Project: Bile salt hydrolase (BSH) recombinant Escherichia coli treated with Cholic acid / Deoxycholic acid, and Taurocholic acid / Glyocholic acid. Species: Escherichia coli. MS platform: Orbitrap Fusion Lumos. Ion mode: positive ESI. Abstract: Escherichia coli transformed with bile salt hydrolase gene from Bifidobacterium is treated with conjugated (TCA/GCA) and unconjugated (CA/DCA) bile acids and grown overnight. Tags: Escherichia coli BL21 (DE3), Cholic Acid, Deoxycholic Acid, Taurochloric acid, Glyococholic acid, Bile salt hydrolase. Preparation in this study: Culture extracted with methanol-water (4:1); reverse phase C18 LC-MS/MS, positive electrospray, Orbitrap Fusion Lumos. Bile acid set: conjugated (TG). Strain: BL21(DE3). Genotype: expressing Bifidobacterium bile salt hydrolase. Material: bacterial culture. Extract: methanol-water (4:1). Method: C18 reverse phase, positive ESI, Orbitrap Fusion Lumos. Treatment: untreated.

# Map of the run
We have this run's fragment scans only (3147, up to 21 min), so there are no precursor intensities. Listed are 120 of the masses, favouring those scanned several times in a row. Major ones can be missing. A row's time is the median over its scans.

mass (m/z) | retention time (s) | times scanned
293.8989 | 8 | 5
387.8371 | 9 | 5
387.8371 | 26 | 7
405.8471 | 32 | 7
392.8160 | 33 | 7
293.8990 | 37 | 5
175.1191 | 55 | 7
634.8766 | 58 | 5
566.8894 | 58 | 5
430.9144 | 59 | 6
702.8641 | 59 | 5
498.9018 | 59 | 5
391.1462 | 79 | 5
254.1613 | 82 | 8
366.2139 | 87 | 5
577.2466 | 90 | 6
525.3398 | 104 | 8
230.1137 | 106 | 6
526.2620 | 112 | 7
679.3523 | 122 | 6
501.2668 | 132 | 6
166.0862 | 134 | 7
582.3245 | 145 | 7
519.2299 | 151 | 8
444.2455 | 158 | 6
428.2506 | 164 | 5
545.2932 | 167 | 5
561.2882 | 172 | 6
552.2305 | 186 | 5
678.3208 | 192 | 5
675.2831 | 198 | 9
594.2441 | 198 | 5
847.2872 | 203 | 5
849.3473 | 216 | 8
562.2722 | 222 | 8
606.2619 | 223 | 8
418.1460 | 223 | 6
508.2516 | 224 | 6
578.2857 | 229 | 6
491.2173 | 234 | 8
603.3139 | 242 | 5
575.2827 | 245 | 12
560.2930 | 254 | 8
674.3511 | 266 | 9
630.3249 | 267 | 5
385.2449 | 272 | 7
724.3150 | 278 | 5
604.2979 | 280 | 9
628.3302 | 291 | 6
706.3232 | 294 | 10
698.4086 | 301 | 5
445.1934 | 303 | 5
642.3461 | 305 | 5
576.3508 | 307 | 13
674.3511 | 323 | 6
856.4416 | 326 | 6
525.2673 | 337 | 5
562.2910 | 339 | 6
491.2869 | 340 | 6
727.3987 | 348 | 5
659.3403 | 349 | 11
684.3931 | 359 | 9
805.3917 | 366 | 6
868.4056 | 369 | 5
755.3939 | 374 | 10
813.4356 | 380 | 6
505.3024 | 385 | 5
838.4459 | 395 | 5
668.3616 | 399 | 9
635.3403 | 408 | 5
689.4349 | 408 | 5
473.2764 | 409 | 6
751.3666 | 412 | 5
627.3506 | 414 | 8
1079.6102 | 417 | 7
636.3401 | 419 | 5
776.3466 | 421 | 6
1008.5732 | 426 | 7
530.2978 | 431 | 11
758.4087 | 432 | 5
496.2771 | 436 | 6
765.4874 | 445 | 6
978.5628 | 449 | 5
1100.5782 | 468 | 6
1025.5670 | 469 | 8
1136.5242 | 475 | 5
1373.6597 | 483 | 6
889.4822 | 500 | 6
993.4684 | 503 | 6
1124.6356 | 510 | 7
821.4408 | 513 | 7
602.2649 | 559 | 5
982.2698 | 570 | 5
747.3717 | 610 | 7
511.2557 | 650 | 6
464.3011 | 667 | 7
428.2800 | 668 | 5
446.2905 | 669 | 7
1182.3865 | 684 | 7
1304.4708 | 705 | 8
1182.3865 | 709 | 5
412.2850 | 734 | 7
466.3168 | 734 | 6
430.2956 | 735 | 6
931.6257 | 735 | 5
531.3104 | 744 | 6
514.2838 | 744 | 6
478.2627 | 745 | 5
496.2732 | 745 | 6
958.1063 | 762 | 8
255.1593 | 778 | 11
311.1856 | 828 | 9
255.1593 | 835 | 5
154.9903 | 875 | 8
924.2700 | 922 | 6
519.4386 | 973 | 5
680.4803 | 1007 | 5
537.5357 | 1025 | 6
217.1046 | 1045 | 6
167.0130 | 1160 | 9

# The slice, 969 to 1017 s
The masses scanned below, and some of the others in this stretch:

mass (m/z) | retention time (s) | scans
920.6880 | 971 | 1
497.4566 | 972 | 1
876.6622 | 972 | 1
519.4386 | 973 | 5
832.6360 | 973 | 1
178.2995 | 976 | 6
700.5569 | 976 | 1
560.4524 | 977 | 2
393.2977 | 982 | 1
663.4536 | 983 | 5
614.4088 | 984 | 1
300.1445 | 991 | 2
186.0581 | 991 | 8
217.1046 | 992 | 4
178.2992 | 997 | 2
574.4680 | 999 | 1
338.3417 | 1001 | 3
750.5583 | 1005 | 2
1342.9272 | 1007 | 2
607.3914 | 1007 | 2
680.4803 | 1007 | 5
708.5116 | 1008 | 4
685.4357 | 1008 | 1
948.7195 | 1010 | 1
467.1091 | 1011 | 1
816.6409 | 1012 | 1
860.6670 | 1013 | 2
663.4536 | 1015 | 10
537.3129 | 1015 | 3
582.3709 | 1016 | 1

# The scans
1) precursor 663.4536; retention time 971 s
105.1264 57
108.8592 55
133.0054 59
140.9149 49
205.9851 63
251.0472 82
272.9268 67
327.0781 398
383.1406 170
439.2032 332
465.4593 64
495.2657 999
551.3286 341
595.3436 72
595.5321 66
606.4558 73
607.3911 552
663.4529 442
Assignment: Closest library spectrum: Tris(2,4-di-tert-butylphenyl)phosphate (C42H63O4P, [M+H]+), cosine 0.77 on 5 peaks; too weak to name it. Formula candidates: C42H64O4P+ 0.72. The first would be C42H63O4P as [M+H]+. Assuming C42H64O4P+: fragment formulas: 607.3911 C38H56O4P+, 551.3286 C34H48O4P+, 495.2657 C30H40O4P+, 439.2032 C26H32O4P+, 383.1406 C22H24O4P+, 327.0781 C18H16O4P+, 251.0472 C12H12O4P+, 133.0054 C4H6O3P+. Mass differences fit C4H8 to 607.3911.

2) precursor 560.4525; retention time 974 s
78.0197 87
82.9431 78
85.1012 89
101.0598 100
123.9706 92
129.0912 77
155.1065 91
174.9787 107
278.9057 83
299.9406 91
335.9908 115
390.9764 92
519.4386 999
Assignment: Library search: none. No formula scored well. By mass alone: 155.1065 C9H15O2+, 129.0912 C7H13O2+, 101.0598 C5H9O2+, 85.1012 C6H13+.

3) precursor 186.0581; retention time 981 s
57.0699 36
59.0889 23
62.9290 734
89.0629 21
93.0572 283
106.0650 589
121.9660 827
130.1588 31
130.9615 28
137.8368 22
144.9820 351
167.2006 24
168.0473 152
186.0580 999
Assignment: Reads as metal adduct ion.

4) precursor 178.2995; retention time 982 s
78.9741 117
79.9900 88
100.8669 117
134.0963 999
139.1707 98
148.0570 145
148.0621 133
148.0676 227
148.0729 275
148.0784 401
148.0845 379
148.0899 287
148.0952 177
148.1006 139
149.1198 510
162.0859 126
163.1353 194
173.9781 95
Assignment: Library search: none. No formula scored well.

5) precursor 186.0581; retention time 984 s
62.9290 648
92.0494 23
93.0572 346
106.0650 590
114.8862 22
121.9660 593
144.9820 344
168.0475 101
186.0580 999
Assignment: Reads as metal adduct ion.

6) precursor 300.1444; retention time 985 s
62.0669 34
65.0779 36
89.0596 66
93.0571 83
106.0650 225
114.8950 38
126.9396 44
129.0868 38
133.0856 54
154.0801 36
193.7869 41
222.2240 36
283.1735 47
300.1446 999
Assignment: Ion formula probably C14H22NO6+. This spectrum alone may not be enough to confirm it.
Peak formulas, by exact mass: m/z 300.1446 C14H22NO6+ precursor | m/z 133.0856 C6H13O3+ | m/z 106.0650 C7H8N+ | m/z 93.0571 C6H7N+• | m/z 89.0596 C4H9O2+

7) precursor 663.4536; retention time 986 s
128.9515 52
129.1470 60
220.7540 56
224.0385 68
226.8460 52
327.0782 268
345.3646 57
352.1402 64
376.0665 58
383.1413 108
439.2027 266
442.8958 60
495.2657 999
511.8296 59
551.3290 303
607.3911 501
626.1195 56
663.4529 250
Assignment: [M+H]+ of C42H63O4P, probably Tris(2,4-di-tert-butylphenyl)phosphate, CC(C)(C)c1ccc(OP(=O)(Oc2ccc(C(C)(C)C)cc2C(C)(C)C)Oc2ccc(C(C)(C)C)cc2C(C)(C)C)c(C(C)(C)C)c1. Class: Organic phosphoric acids and derivatives.
Peak formulas, by exact mass: m/z 663.4529 C42H64O4P+ precursor | m/z 607.3911 C38H56O4P+ (loss of C4H8) | m/z 551.3290 C34H48O4P+ | m/z 495.2657 C30H40O4P+ | m/z 439.2027 C26H32O4P+ | m/z 383.1413 C22H24O4P+ | m/z 327.0782 C18H16O4P+
Possible structures for C42H63O4P [M+H]+ (probability): Tris(2,4-di-tert-butylphenyl)phosphate, CC(C)(C)c1ccc(OP(=O)(Oc2ccc(C(C)(C)C)cc2C(C)(C)C)Oc2ccc(C(C)(C)C)cc2C(C)(C)C)c(C(C)(C)C)c1 (0.76) | tris(3,5-ditert-butylphenyl) phosphate, CC(C)(C)c1cc(OP(=O)(Oc2cc(C(C)(C)C)cc(C(C)(C)C)c2)Oc2cc(C(C)(C)C)cc(C(C)(C)C)c2)cc(C(C)(C)C)c1 (0.04) | none of these (0.20)

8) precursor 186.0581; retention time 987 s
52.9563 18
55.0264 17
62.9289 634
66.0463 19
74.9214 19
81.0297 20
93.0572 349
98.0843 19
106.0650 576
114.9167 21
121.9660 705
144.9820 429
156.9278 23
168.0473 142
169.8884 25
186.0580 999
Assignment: Reads as metal adduct ion.

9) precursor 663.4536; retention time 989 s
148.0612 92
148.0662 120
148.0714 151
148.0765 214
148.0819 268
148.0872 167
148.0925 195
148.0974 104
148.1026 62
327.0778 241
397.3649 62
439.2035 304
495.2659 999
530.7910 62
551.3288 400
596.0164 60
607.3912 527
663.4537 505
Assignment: Ion C42H64O4P+, likely [M+H]+ of C42H63O4P; structure open. This scan alone may not settle the call.
Peak formulas, by exact mass: m/z 663.4537 C42H64O4P+ precursor | m/z 607.3912 C38H56O4P+ (loss of C4H8) | m/z 551.3288 C34H48O4P+ | m/z 495.2659 C30H40O4P+ | m/z 439.2035 C26H32O4P+ | m/z 327.0778 C18H16O4P+

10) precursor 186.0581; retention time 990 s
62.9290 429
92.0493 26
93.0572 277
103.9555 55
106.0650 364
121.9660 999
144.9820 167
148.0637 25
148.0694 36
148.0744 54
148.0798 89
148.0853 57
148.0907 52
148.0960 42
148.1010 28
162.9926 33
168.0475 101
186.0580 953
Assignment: Reads as metal adduct ion.

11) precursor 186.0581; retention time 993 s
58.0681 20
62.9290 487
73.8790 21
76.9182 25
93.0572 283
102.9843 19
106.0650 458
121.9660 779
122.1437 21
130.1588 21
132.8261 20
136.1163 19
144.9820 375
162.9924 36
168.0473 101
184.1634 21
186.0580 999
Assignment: Reads as metal adduct ion.

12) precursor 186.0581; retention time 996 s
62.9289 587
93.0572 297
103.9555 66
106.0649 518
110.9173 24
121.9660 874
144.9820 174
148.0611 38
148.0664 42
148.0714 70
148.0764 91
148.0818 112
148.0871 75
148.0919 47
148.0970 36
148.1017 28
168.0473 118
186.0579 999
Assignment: Reads as metal adduct ion.

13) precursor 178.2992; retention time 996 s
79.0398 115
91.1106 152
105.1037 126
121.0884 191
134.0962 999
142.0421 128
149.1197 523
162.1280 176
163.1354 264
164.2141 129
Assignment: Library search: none. No formula scored well.

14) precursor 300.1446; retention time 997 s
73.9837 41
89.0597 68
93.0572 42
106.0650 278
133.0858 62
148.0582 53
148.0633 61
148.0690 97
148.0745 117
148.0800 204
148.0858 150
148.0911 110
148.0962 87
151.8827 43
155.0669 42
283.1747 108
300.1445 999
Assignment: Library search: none. No formula scored well. By mass alone: 133.0858 C6H13O3+, 106.0650 C7H8N+, 89.0597 C4H9O2+. Possible markers: 133.0858 (polyethylene glycol unit), 89.0597 (polyethylene glycol unit).

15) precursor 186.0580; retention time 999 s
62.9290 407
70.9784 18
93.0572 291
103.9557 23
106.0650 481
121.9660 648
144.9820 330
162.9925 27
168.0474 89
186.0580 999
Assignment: Reads as metal adduct ion.

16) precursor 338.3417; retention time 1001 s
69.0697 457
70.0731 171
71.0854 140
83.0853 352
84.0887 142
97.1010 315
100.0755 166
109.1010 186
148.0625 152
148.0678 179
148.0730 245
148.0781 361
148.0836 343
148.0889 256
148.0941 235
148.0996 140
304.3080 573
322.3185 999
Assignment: The ion is C22H44NO+. This scan alone may not settle the call. Some main peaks are unassigned, so the spectrum may be mixed.

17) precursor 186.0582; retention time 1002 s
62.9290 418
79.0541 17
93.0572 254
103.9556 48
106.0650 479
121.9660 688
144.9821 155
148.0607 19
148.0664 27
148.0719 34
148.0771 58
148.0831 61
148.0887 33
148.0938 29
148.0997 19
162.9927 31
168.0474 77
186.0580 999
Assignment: Reads as metal adduct ion.

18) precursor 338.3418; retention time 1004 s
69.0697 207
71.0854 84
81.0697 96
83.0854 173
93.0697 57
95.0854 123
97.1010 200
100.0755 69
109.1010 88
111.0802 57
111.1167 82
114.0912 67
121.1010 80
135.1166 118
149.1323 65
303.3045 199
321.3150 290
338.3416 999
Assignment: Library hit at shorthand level: FA 22:1 amide | C22H43NO | [M+H]+. The chain is known only by its carbons and double bonds. (fatty acid amide).
Peak formulas, by exact mass: m/z 338.3416 C22H44NO+ precursor | m/z 321.3150 C22H41O+ (loss of NH3) | m/z 303.3045 C22H39+ (loss of H2O + NH3) | m/z 149.1323 C11H17+ | m/z 135.1166 C10H15+ | m/z 121.1010 C9H13+ | m/z 114.0912 C6H12NO+ | m/z 111.1167 C8H15+ | m/z 111.0802 C7H11O+ | m/z 109.1010 C8H13+ | m/z 100.0755 C5H10NO+ | m/z 97.1010 C7H13+ | m/z 95.0854 C7H11+ | m/z 93.0697 C7H9+ | m/z 83.0854 C6H11+ | m/z 81.0697 C6H9+ | m/z 71.0854 C5H11+ | m/z 69.0697 C5H9+

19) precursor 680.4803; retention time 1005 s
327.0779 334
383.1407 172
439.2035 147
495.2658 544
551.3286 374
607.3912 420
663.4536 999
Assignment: [M+NH4]+ of C42H63O4P, probably Tris(2,4-di-tert-butylphenyl)phosphate, CC(C)(C)c1ccc(OP(=O)(Oc2ccc(C(C)(C)C)cc2C(C)(C)C)Oc2ccc(C(C)(C)C)cc2C(C)(C)C)c(C(C)(C)C)c1. Class: Organic phosphoric acids and derivatives.
Peak formulas, by exact mass: m/z 663.4536 C42H64O4P+ (loss of NH3) | m/z 607.3912 C38H56O4P+ (loss of C4H11N) | m/z 551.3286 C34H48O4P+ | m/z 495.2658 C30H40O4P+ | m/z 439.2035 C26H32O4P+ | m/z 383.1407 C22H24O4P+ | m/z 327.0779 C18H16O4P+
Possible structures for C42H63O4P [M+NH4]+ (probability): Tris(2,4-di-tert-butylphenyl)phosphate, CC(C)(C)c1ccc(OP(=O)(Oc2ccc(C(C)(C)C)cc2C(C)(C)C)Oc2ccc(C(C)(C)C)cc2C(C)(C)C)c(C(C)(C)C)c1 (0.72) | tris(3,5-ditert-butylphenyl) phosphate, CC(C)(C)c1cc(OP(=O)(Oc2cc(C(C)(C)C)cc(C(C)(C)C)c2)Oc2cc(C(C)(C)C)cc(C(C)(C)C)c2)cc(C(C)(C)C)c1 (0.04) | none of these (0.24)

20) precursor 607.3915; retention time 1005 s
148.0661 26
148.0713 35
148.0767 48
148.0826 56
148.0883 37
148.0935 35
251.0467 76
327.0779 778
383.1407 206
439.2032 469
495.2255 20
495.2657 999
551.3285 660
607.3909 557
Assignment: Ion C38H56O4P+, likely [M+H]+ of C38H55O4P; structure open. Class: Organic phosphoric acids and derivatives.
Peak formulas, by exact mass: m/z 607.3909 C38H56O4P+ precursor | m/z 551.3285 C34H48O4P+ (loss of C4H8) | m/z 495.2657 C30H40O4P+ | m/z 439.2032 C26H32O4P+ | m/z 383.1407 C22H24O4P+ | m/z 327.0779 C18H16O4P+ | m/z 251.0467 C12H12O4P+
Possible structures for C38H55O4P [M+H]+ (probability): CC(C)(C)c1ccc(OP(=O)(Oc2ccc(C(C)(C)C)cc2C(C)(C)C)Oc2ccc(C(C)(C)C)cc2C(C)(C)C)cc1 (in silico) (0.15) | (2-tert-butylphenyl) bis(2,4-ditert-butylphenyl) phosphate, CC(C)(C)c1ccc(OP(=O)(Oc2ccccc2C(C)(C)C)Oc2ccc(C(C)(C)C)cc2C(C)(C)C)c(C(C)(C)C)c1 (0.14) | none of these (0.71)

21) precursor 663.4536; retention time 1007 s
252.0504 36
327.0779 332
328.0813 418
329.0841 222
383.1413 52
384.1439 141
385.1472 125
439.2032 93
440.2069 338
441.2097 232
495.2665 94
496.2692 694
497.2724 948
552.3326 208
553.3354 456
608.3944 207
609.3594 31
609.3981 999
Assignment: Ion C42H64O4P+, likely [M+H]+ of C42H63O4P; structure open. Some main peaks are unassigned, so the spectrum may be mixed.

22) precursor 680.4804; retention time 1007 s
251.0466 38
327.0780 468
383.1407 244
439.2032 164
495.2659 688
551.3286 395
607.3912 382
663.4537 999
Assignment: [M+NH4]+ of C42H63O4P, probably Tris(2,4-di-tert-butylphenyl)phosphate, CC(C)(C)c1ccc(OP(=O)(Oc2ccc(C(C)(C)C)cc2C(C)(C)C)Oc2ccc(C(C)(C)C)cc2C(C)(C)C)c(C(C)(C)C)c1. Class: Organic phosphoric acids and derivatives.
Peak formulas, by exact mass: m/z 663.4537 C42H64O4P+ (loss of NH3) | m/z 607.3912 C38H56O4P+ (loss of C4H11N) | m/z 551.3286 C34H48O4P+ | m/z 495.2659 C30H40O4P+ | m/z 439.2032 C26H32O4P+ | m/z 383.1407 C22H24O4P+ | m/z 327.0780 C18H16O4P+
Possible structures for C42H63O4P [M+NH4]+ (probability): Tris(2,4-di-tert-butylphenyl)phosphate, CC(C)(C)c1ccc(OP(=O)(Oc2ccc(C(C)(C)C)cc2C(C)(C)C)Oc2ccc(C(C)(C)C)cc2C(C)(C)C)c(C(C)(C)C)c1 (0.71) | tris(3,5-ditert-butylphenyl) phosphate, CC(C)(C)c1cc(OP(=O)(Oc2cc(C(C)(C)C)cc(C(C)(C)C)c2)Oc2cc(C(C)(C)C)cc(C(C)(C)C)c2)cc(C(C)(C)C)c1 (0.04) | none of these (0.25)

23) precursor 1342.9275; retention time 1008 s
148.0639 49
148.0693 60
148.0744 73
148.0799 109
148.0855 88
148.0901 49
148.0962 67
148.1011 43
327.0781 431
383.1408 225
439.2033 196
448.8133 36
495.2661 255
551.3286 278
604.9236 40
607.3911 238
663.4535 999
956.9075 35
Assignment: Appears at about the same time as scan 19, and together they fit one molecule, C42H63O4P, as [M+NH4]+ there and [2M+NH4]+ here. The ion is then C84H130NO8P2+.

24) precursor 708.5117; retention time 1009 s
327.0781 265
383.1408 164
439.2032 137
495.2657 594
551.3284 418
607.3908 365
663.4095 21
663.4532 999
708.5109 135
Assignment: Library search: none. Formula candidates: C44H71NO4P+ 0.21. Mass differences fit C2H7N to 663.4532.

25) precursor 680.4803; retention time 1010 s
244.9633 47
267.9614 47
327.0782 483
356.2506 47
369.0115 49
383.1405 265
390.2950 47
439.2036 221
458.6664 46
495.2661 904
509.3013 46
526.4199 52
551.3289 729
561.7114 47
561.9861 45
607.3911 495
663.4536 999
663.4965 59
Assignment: Tentatively Tris(2,4-di-tert-butylphenyl)phosphate, CC(C)(C)c1ccc(OP(=O)(Oc2ccc(C(C)(C)C)cc2C(C)(C)C)Oc2ccc(C(C)(C)C)cc2C(C)(C)C)c(C(C)(C)C)c1 (C42H63O4P, [M+NH4]+). Class: Organic phosphoric acids and derivatives.
Peak formulas, by exact mass: m/z 663.4536 C42H64O4P+ (loss of NH3) | m/z 607.3911 C38H56O4P+ (loss of C4H11N) | m/z 551.3289 C34H48O4P+ | m/z 495.2661 C30H40O4P+ | m/z 439.2036 C26H32O4P+ | m/z 383.1405 C22H24O4P+ | m/z 327.0782 C18H16O4P+
Possible structures for C42H63O4P [M+NH4]+ (probability): Tris(2,4-di-tert-butylphenyl)phosphate, CC(C)(C)c1ccc(OP(=O)(Oc2ccc(C(C)(C)C)cc2C(C)(C)C)Oc2ccc(C(C)(C)C)cc2C(C)(C)C)c(C(C)(C)C)c1 (0.70) | tris(3,5-ditert-butylphenyl) phosphate, CC(C)(C)c1cc(OP(=O)(Oc2cc(C(C)(C)C)cc(C(C)(C)C)c2)Oc2cc(C(C)(C)C)cc(C(C)(C)C)c2)cc(C(C)(C)C)c1 (0.04) | none of these (0.26)

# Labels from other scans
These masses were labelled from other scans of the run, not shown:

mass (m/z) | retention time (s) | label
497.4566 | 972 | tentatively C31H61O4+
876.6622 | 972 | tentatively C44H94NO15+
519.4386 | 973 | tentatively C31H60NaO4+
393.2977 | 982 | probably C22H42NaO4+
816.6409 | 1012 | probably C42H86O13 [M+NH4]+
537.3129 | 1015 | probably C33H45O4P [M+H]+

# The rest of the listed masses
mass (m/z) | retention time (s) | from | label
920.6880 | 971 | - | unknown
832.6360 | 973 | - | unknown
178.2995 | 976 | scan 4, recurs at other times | unknown (perhaps background, or a peak's tail)
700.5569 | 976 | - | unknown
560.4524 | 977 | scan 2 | unknown
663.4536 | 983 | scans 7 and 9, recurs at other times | likely Tris(2,4-di-tert-butylphenyl)phosphate, C42H63O4P [M+H]+, usually a lab contaminant (perhaps background, or a peak's tail)
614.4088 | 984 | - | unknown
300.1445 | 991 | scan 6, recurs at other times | tentatively C14H22NO6+ (perhaps background, or a peak's tail)
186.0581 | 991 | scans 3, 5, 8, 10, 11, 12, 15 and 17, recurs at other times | probably a metal adduct ion (perhaps background, or a peak's tail)
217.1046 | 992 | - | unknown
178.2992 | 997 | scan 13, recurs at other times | unknown (perhaps background, or a peak's tail)
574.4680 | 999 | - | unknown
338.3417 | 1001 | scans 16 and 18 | putatively FA 22:1 amide, C22H43NO [M+H]+, usually a lab contaminant
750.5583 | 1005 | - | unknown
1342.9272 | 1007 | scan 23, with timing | probably [2M+NH4]+ of the molecule that gives 680.4803 (likely Tris(2,4-di-tert-butylphenyl)phosphate), usually a lab contaminant
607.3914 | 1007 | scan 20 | probably C38H55O4P [M+H]+
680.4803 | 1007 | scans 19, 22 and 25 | likely Tris(2,4-di-tert-butylphenyl)phosphate, C42H63O4P [M+NH4]+, usually a lab contaminant
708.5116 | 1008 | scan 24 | unknown
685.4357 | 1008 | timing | probably [M+Na]+ of the molecule that gives 680.4803 (likely Tris(2,4-di-tert-butylphenyl)phosphate), usually a lab contaminant
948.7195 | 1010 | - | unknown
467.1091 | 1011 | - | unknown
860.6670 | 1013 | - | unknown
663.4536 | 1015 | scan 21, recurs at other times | probably C42H63O4P [M+H]+ (the spectrum may be mixed) (perhaps background, or a peak's tail)
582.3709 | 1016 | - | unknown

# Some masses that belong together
- At 1007 s, 3 masses probably come from one molecule, likely Tris(2,4-di-tert-butylphenyl)phosphate (C42H63O4P), usually a lab contaminant: 680.4803 [M+NH4]+, 685.4357 [M+Na]+ and 1342.9272 [2M+NH4]+.